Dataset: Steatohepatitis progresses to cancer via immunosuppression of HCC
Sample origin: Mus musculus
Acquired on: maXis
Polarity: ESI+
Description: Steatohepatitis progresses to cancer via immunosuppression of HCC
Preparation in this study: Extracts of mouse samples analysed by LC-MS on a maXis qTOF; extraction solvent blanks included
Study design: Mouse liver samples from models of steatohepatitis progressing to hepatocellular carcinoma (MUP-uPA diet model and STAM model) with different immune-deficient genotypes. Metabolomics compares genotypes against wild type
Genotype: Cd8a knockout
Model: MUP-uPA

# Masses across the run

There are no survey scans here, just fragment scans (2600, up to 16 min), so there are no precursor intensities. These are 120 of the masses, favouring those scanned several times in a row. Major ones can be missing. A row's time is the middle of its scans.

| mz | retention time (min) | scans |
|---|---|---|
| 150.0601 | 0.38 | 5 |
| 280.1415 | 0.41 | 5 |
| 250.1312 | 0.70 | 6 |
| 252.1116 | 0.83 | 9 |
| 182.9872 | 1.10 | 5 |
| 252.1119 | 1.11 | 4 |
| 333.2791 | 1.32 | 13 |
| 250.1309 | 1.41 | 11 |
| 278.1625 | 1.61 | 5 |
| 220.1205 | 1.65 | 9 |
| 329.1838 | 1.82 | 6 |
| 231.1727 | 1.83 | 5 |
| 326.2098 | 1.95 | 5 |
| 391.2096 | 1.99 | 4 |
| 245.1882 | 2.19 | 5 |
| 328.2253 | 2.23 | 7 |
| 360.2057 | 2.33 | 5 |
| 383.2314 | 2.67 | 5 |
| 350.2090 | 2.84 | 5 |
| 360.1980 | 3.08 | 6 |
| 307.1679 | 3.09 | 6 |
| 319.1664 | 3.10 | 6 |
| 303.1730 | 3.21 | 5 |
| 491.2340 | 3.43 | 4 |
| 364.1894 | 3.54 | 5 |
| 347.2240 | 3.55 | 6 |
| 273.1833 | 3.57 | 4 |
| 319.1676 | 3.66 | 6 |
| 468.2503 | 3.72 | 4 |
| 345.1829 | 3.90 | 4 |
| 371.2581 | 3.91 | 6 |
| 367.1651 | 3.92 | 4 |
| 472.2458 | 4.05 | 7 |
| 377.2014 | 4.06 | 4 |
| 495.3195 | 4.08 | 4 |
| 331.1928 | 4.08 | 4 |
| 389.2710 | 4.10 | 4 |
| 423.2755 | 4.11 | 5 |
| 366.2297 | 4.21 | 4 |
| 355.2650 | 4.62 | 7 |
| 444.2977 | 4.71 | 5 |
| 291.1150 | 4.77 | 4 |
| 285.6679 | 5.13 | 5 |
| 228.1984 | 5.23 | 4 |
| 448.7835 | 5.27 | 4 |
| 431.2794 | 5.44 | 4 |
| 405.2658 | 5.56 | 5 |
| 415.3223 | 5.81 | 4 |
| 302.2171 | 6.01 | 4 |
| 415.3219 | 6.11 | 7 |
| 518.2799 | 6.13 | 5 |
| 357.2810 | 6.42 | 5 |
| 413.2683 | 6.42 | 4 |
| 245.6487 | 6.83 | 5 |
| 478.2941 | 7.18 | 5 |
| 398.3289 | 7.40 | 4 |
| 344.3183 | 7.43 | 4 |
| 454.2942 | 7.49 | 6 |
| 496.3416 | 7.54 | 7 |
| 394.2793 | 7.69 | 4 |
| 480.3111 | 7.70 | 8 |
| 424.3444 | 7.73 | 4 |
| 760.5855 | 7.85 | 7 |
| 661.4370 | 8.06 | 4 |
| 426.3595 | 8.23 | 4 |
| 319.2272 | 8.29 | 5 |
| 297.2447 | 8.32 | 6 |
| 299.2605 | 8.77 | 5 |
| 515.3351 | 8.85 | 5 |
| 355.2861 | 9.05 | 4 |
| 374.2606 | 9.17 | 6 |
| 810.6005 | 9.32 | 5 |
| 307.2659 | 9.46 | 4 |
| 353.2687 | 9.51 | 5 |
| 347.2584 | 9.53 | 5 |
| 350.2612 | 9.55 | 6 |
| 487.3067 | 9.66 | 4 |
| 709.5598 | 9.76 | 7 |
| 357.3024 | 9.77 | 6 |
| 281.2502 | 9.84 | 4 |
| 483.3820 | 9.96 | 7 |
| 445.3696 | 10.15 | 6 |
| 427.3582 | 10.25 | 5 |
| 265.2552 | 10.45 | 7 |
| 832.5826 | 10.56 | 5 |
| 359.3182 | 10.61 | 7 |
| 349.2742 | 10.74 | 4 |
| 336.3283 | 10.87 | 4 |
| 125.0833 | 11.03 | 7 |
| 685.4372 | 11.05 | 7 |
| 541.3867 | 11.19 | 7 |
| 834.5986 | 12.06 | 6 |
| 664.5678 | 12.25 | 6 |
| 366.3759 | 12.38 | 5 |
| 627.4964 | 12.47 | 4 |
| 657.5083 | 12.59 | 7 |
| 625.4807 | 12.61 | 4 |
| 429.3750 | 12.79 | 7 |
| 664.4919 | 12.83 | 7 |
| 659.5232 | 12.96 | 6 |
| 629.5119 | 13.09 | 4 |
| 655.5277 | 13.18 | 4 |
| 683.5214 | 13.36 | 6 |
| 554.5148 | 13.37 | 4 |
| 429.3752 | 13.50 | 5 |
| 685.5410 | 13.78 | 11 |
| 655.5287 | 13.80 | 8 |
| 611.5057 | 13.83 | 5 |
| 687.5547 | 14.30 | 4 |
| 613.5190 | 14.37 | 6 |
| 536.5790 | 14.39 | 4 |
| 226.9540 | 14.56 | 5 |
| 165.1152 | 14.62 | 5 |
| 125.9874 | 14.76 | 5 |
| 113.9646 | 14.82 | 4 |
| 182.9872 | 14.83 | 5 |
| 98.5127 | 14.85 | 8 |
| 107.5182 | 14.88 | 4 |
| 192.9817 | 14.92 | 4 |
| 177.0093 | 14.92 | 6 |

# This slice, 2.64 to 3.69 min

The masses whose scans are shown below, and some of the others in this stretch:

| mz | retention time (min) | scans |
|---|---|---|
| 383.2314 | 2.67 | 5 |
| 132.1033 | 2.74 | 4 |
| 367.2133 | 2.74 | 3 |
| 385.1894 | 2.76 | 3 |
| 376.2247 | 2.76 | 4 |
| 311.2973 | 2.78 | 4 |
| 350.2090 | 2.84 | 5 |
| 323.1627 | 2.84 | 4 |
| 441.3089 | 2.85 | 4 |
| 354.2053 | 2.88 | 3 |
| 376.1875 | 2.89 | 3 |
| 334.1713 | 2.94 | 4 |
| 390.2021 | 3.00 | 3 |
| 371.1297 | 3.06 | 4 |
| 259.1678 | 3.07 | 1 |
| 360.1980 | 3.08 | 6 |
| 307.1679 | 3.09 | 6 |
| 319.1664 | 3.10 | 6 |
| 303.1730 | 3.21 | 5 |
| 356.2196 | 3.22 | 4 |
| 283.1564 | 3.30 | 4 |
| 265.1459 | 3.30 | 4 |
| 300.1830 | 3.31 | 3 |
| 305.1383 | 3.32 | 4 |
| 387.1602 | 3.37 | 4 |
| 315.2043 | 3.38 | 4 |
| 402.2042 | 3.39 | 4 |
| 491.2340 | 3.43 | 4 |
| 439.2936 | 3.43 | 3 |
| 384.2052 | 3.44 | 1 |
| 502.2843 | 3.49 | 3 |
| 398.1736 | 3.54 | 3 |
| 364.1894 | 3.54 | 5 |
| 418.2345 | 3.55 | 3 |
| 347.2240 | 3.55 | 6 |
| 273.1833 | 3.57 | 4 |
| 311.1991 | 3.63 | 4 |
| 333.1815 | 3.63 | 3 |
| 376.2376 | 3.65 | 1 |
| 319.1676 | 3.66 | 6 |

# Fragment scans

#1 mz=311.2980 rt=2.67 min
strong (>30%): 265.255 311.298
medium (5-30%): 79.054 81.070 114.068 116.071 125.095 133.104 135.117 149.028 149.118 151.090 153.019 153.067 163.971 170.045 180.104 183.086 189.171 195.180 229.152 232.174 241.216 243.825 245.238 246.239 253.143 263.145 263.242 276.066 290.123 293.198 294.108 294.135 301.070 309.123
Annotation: Mass differences fit C2H6O to 265.255.

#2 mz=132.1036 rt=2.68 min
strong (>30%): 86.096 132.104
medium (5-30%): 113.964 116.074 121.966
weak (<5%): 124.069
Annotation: Ranked ion formulas (unconfirmed): C6H14NO2+ 0.14. By mass alone: 86.096 C5H12N+.

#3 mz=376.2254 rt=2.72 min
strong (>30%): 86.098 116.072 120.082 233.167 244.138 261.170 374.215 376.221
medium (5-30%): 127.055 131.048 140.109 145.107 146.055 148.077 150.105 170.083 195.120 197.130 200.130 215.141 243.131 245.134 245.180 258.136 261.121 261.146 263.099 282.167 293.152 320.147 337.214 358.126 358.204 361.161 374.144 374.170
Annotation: [M+H]+ of C20H29N3O4; a weak lead is Leu-Phe-Pro, CC(C)CC(N)C(=O)NC(Cc1ccccc1)C(=O)N1CCCC1C(=O)O or something close to it. A better scan would help confirm this. Confidence 0.50.
Fragment ions: 86.098 = C5H12N+ | 116.072 = C5H10NO2+ | 120.082 = C8H10N+ | 127.055 = C10H7+ | 146.055 = C4H8N3O3+ | 148.077 = C9H10NO+ | 233.167 = C14H21N2O+ (C6H9NO3 lost) | 243.131 = C11H19N2O4+ (C9H11N lost) | 245.134 = C19H17+ | 261.121 = C14H17N2O3+ (C6H13NO lost) | 261.146 = C16H21O3+ (C4H9N3O lost) | 282.167 = C15H24NO4+ (C5H6N2 lost) | 337.214 = C18H29N2O4+ (C2HN lost) | 376.221 = precursor

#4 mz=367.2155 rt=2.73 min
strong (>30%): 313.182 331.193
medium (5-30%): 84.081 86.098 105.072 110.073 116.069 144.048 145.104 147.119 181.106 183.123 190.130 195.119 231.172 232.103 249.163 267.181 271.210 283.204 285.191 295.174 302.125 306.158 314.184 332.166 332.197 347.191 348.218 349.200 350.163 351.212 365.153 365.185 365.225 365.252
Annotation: Ion formula probably C20H31O6+. A better scan would help confirm this. Confidence 0.78.
Fragment ions: 181.106 = C7H17O5+ (C13H14O lost) | 231.172 = C16H23O+ (C4H8O5 lost) | 249.163 = C19H21+ | 267.181 = C12H27O6+ (C8H4 lost) | 313.182 = C20H25O3+ (3 H2O lost) | 331.193 = C20H27O4+ (2 H2O lost) | 349.200 = C20H29O5+ (H2O lost)

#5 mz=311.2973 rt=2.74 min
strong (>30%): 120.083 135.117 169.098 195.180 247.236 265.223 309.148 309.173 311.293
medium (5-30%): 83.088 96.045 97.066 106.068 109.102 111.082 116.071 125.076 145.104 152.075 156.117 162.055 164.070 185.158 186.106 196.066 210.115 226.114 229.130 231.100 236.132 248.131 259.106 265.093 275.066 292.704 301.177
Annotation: Ion formula probably C20H39O2+. A better scan would help confirm this. Some main peaks are unassigned, so the spectrum may be mixed.

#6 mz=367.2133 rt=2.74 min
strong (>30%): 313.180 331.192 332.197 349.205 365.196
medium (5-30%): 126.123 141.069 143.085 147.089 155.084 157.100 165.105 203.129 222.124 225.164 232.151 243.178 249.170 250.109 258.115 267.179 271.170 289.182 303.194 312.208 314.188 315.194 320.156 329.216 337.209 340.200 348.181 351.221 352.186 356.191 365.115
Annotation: Ion formula probably C20H31O6+. Confidence 0.80.
Fragment ions: 141.069 = C11H9+ | 143.085 = C11H11+ | 155.084 = C12H11+ | 157.100 = C12H13+ | 203.129 = C10H19O4+ (C10H12O2 lost) | 225.164 = C17H21+ | 249.170 = C12H25O5+ (C8H6O lost) | 267.179 = C12H27O6+ (C8H4 lost) | 271.170 = C18H23O2+ | 289.182 = C18H25O3+ (C2H6O3 lost) | 303.194 = C19H27O3+ (CH2O2 + H2O lost) | 313.180 = C20H25O3+ (3 H2O lost) | 331.192 = C20H27O4+ (2 H2O lost)

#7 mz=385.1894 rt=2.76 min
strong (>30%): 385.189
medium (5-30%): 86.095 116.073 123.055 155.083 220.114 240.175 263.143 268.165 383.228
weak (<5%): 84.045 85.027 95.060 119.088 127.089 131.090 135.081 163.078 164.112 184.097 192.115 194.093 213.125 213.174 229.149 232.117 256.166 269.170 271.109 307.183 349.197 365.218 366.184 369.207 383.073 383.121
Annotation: By mass alone: 86.095 C5H12N+, 84.045 C4H6NO+.

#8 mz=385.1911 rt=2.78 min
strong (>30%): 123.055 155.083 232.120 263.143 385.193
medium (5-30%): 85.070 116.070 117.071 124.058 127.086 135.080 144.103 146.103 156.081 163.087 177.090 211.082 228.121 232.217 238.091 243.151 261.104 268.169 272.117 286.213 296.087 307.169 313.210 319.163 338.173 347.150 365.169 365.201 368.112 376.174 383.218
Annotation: By mass alone: 144.103 C7H14NO2+, 116.070 C5H10NO2+.

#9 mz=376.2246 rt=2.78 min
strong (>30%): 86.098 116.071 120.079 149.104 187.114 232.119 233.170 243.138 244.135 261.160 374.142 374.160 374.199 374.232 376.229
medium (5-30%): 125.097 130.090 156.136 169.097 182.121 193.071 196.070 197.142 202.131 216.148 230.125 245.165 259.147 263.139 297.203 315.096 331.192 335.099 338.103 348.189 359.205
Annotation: Ranked ion formulas (unconfirmed): C20H30N3O4+ 0.10. Mass differences fit C2H4 to 348.189. By mass alone: 116.071 C5H10NO2+, 86.098 C5H12N+.

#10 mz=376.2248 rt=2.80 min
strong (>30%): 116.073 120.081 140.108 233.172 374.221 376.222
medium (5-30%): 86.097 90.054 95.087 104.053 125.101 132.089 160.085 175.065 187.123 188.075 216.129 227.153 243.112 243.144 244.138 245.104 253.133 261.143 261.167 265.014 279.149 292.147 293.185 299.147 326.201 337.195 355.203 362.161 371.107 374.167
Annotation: The ion is C20H30N3O4+. A better scan would help confirm this.

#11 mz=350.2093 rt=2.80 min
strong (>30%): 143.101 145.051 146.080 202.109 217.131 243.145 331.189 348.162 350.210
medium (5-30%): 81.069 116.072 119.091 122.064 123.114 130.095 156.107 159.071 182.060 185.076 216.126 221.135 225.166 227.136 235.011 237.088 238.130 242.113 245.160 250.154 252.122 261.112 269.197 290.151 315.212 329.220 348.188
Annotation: Ion C18H28N3O4+, likely [M+H]+ of C18H27N3O4; structure open. A better scan would help confirm this. Confidence 0.74.
Fragment ions: 81.069 = C6H9+ | 116.072 = C5H10NO2+ | 145.051 = C6H9O4+ | 146.080 = C6H12NO3+ | 182.060 = C12H8NO+ | 202.109 = C9H16NO4+ (C9H12N2 lost) | 225.166 = C17H21+ (CH7N3O4 lost) | 227.136 = C11H19N2O3+ (C7H9NO lost) | 237.088 = C11H13N2O4+ (C7H15N lost) | 242.113 = C10H16N3O4+ (C8H12 lost) | 250.154 = C13H20N3O2+ (C5H8O2 lost) | 252.122 = C13H18NO4+ (C5H10N2 lost) | 261.112 = C15H17O4+ (C3H11N3 lost) | 290.151 = C15H20N3O3+ (C3H8O lost) | 350.210 = precursor
Possible structures for C18H27N3O4 [M+H]+ (probability): Leu-Ala-Phe, CC(C)CC(N)C(=O)NC(C)C(=O)NC(Cc1ccccc1)C(=O)O 0.10 | Ala-Leu-Phe, CC(C)CC(NC(=O)C(C)N)C(=O)NC(Cc1ccccc1)C(=O)O 0.09 | Ile-Ala-Phe, CCC(C)C(N)C(=O)NC(C)C(=O)NC(Cc1ccccc1)C(=O)O 0.07 | Ala-Ile-Phe, CCC(C)C(NC(=O)C(C)N)C(=O)NC(Cc1ccccc1)C(=O)O 0.05 | something else 0.69

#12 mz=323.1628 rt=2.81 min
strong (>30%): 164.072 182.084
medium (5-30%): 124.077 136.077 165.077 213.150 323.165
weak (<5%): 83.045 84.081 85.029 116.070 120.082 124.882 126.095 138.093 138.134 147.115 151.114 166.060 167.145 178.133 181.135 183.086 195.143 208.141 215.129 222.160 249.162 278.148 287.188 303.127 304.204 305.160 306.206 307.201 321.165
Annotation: Ion formula probably C16H23N2O5+. Some main peaks are unassigned, so the spectrum may be mixed.

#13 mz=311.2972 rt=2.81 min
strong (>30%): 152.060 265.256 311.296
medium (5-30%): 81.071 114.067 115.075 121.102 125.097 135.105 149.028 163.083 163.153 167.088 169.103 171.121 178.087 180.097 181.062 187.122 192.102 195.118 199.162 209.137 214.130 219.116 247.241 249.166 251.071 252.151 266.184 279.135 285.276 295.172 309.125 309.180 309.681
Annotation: Ion formula probably C20H39O2+. A better scan would help confirm this. Some main peaks are unassigned, so the spectrum may be mixed.

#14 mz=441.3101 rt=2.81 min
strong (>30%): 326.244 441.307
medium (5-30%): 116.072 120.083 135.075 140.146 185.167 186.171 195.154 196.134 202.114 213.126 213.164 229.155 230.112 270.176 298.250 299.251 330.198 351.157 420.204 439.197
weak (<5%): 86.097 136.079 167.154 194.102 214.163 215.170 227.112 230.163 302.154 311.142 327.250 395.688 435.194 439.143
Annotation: Ion formula probably C22H41N4O5+. Confidence 0.65.
Fragment ions: 86.097 = C5H12N+ | 116.072 = C5H10NO2+ | 135.075 = C4H11N2O3+ | 167.154 = C10H19N2+ | 185.167 = C10H21N2O+ | 194.102 = C7H16NO5+ | 196.134 = C11H18NO2+ | 213.126 = C15H17O+ | 213.164 = C16H21+ | 227.112 = C9H15N4O3+ | 229.155 = C11H21N2O3+ | 230.112 = C9H16N3O4+ | 230.163 = C14H20N3+ | 326.244 = C17H32N3O3+ (C5H9NO2 lost) | 441.307 = precursor

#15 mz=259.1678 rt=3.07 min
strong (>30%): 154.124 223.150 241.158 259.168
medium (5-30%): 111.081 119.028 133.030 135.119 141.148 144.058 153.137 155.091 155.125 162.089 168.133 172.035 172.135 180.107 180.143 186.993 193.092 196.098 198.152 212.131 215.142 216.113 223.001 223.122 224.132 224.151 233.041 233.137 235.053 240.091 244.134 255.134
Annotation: Mass differences fit H2O to 241.158. By mass alone: 172.135 C9H18NO2+, 154.124 C9H16NO+.

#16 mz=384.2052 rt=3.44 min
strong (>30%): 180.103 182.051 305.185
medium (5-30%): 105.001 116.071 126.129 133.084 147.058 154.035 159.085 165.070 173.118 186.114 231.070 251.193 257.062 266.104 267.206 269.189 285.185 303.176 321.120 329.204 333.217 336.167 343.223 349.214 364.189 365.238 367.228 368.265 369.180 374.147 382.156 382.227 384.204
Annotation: By mass alone: 126.129 C8H16N+, 116.071 C5H10NO2+.

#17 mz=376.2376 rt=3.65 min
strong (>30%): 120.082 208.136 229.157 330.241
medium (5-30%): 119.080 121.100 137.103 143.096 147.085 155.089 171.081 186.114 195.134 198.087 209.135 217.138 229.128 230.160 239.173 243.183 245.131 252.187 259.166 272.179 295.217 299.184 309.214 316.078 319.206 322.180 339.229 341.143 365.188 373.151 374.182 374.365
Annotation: By mass alone: 119.080 C4H11N2O2+.

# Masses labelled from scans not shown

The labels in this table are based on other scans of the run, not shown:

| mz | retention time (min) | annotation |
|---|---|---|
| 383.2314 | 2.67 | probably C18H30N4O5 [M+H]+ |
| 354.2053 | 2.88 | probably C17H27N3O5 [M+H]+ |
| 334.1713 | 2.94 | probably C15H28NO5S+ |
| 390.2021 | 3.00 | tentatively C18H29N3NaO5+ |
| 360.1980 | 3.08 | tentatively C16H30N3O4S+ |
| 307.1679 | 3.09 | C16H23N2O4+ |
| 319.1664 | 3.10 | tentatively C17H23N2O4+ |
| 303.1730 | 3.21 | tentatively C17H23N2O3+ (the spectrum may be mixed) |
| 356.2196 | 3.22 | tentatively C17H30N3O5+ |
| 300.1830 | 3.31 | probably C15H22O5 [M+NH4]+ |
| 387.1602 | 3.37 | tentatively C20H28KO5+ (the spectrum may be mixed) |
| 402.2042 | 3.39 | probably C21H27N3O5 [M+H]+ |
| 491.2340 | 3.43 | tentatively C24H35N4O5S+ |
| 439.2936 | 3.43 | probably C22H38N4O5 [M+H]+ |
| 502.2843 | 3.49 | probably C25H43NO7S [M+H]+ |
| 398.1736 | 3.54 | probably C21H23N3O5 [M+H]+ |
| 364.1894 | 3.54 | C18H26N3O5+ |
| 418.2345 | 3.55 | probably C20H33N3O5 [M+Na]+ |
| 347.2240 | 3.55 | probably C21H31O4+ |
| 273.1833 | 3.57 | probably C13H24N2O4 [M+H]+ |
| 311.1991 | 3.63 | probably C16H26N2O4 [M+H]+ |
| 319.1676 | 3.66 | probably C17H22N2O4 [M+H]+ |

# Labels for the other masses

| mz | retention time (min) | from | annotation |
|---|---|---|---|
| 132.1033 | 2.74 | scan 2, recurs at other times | unassigned (perhaps background, or a peak's tail) |
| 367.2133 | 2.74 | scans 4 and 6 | tentatively C20H31O6+ |
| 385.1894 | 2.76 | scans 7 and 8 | unassigned |
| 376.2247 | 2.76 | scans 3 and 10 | tentatively Leu-Phe-Pro or an isomer, C20H29N3O4 [M+H]+ |
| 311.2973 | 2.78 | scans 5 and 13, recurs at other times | tentatively C20H39O2+ (the spectrum may be mixed) (perhaps background, or a peak's tail) |
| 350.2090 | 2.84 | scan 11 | probably C18H27N3O4 [M+H]+ |
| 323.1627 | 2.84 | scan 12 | tentatively C16H23N2O5+ (the spectrum may be mixed) |
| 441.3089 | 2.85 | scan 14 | tentatively C22H41N4O5+ |
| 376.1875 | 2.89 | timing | probably [M+Na]+ of the molecule that gives 354.2053 (C17H27N3O5) |
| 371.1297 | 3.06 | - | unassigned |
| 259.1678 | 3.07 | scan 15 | unassigned |
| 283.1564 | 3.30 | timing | probably [M+H]+ of the molecule that gives 300.1830 (C15H22O5) |
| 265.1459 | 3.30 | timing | probably [M+H-H2O]+ of the molecule that gives 300.1830 (C15H22O5) |
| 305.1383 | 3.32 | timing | probably [M+Na]+ of the molecule that gives 300.1830 (C15H22O5) |
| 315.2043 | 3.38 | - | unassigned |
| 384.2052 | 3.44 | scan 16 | unassigned |
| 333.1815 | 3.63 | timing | probably [M+Na]+ of the molecule that gives 311.1991 (C16H26N2O4) |
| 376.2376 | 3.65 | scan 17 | unassigned |

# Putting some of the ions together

- At 2.88 min, 2 masses probably come from one molecule, C17H27N3O5: 354.2053 [M+H]+ and 376.1875 [M+Na]+.
- At 3.31 min, 4 masses probably come from one molecule, C15H22O5: 300.1830 [M+NH4]+, 283.1564 [M+H]+, 305.1383 [M+Na]+ and 265.1459 [M+H-H2O]+.
- At 3.63 min, 2 masses probably come from one molecule, C16H26N2O4: 311.1991 [M+H]+ and 333.1815 [M+Na]+.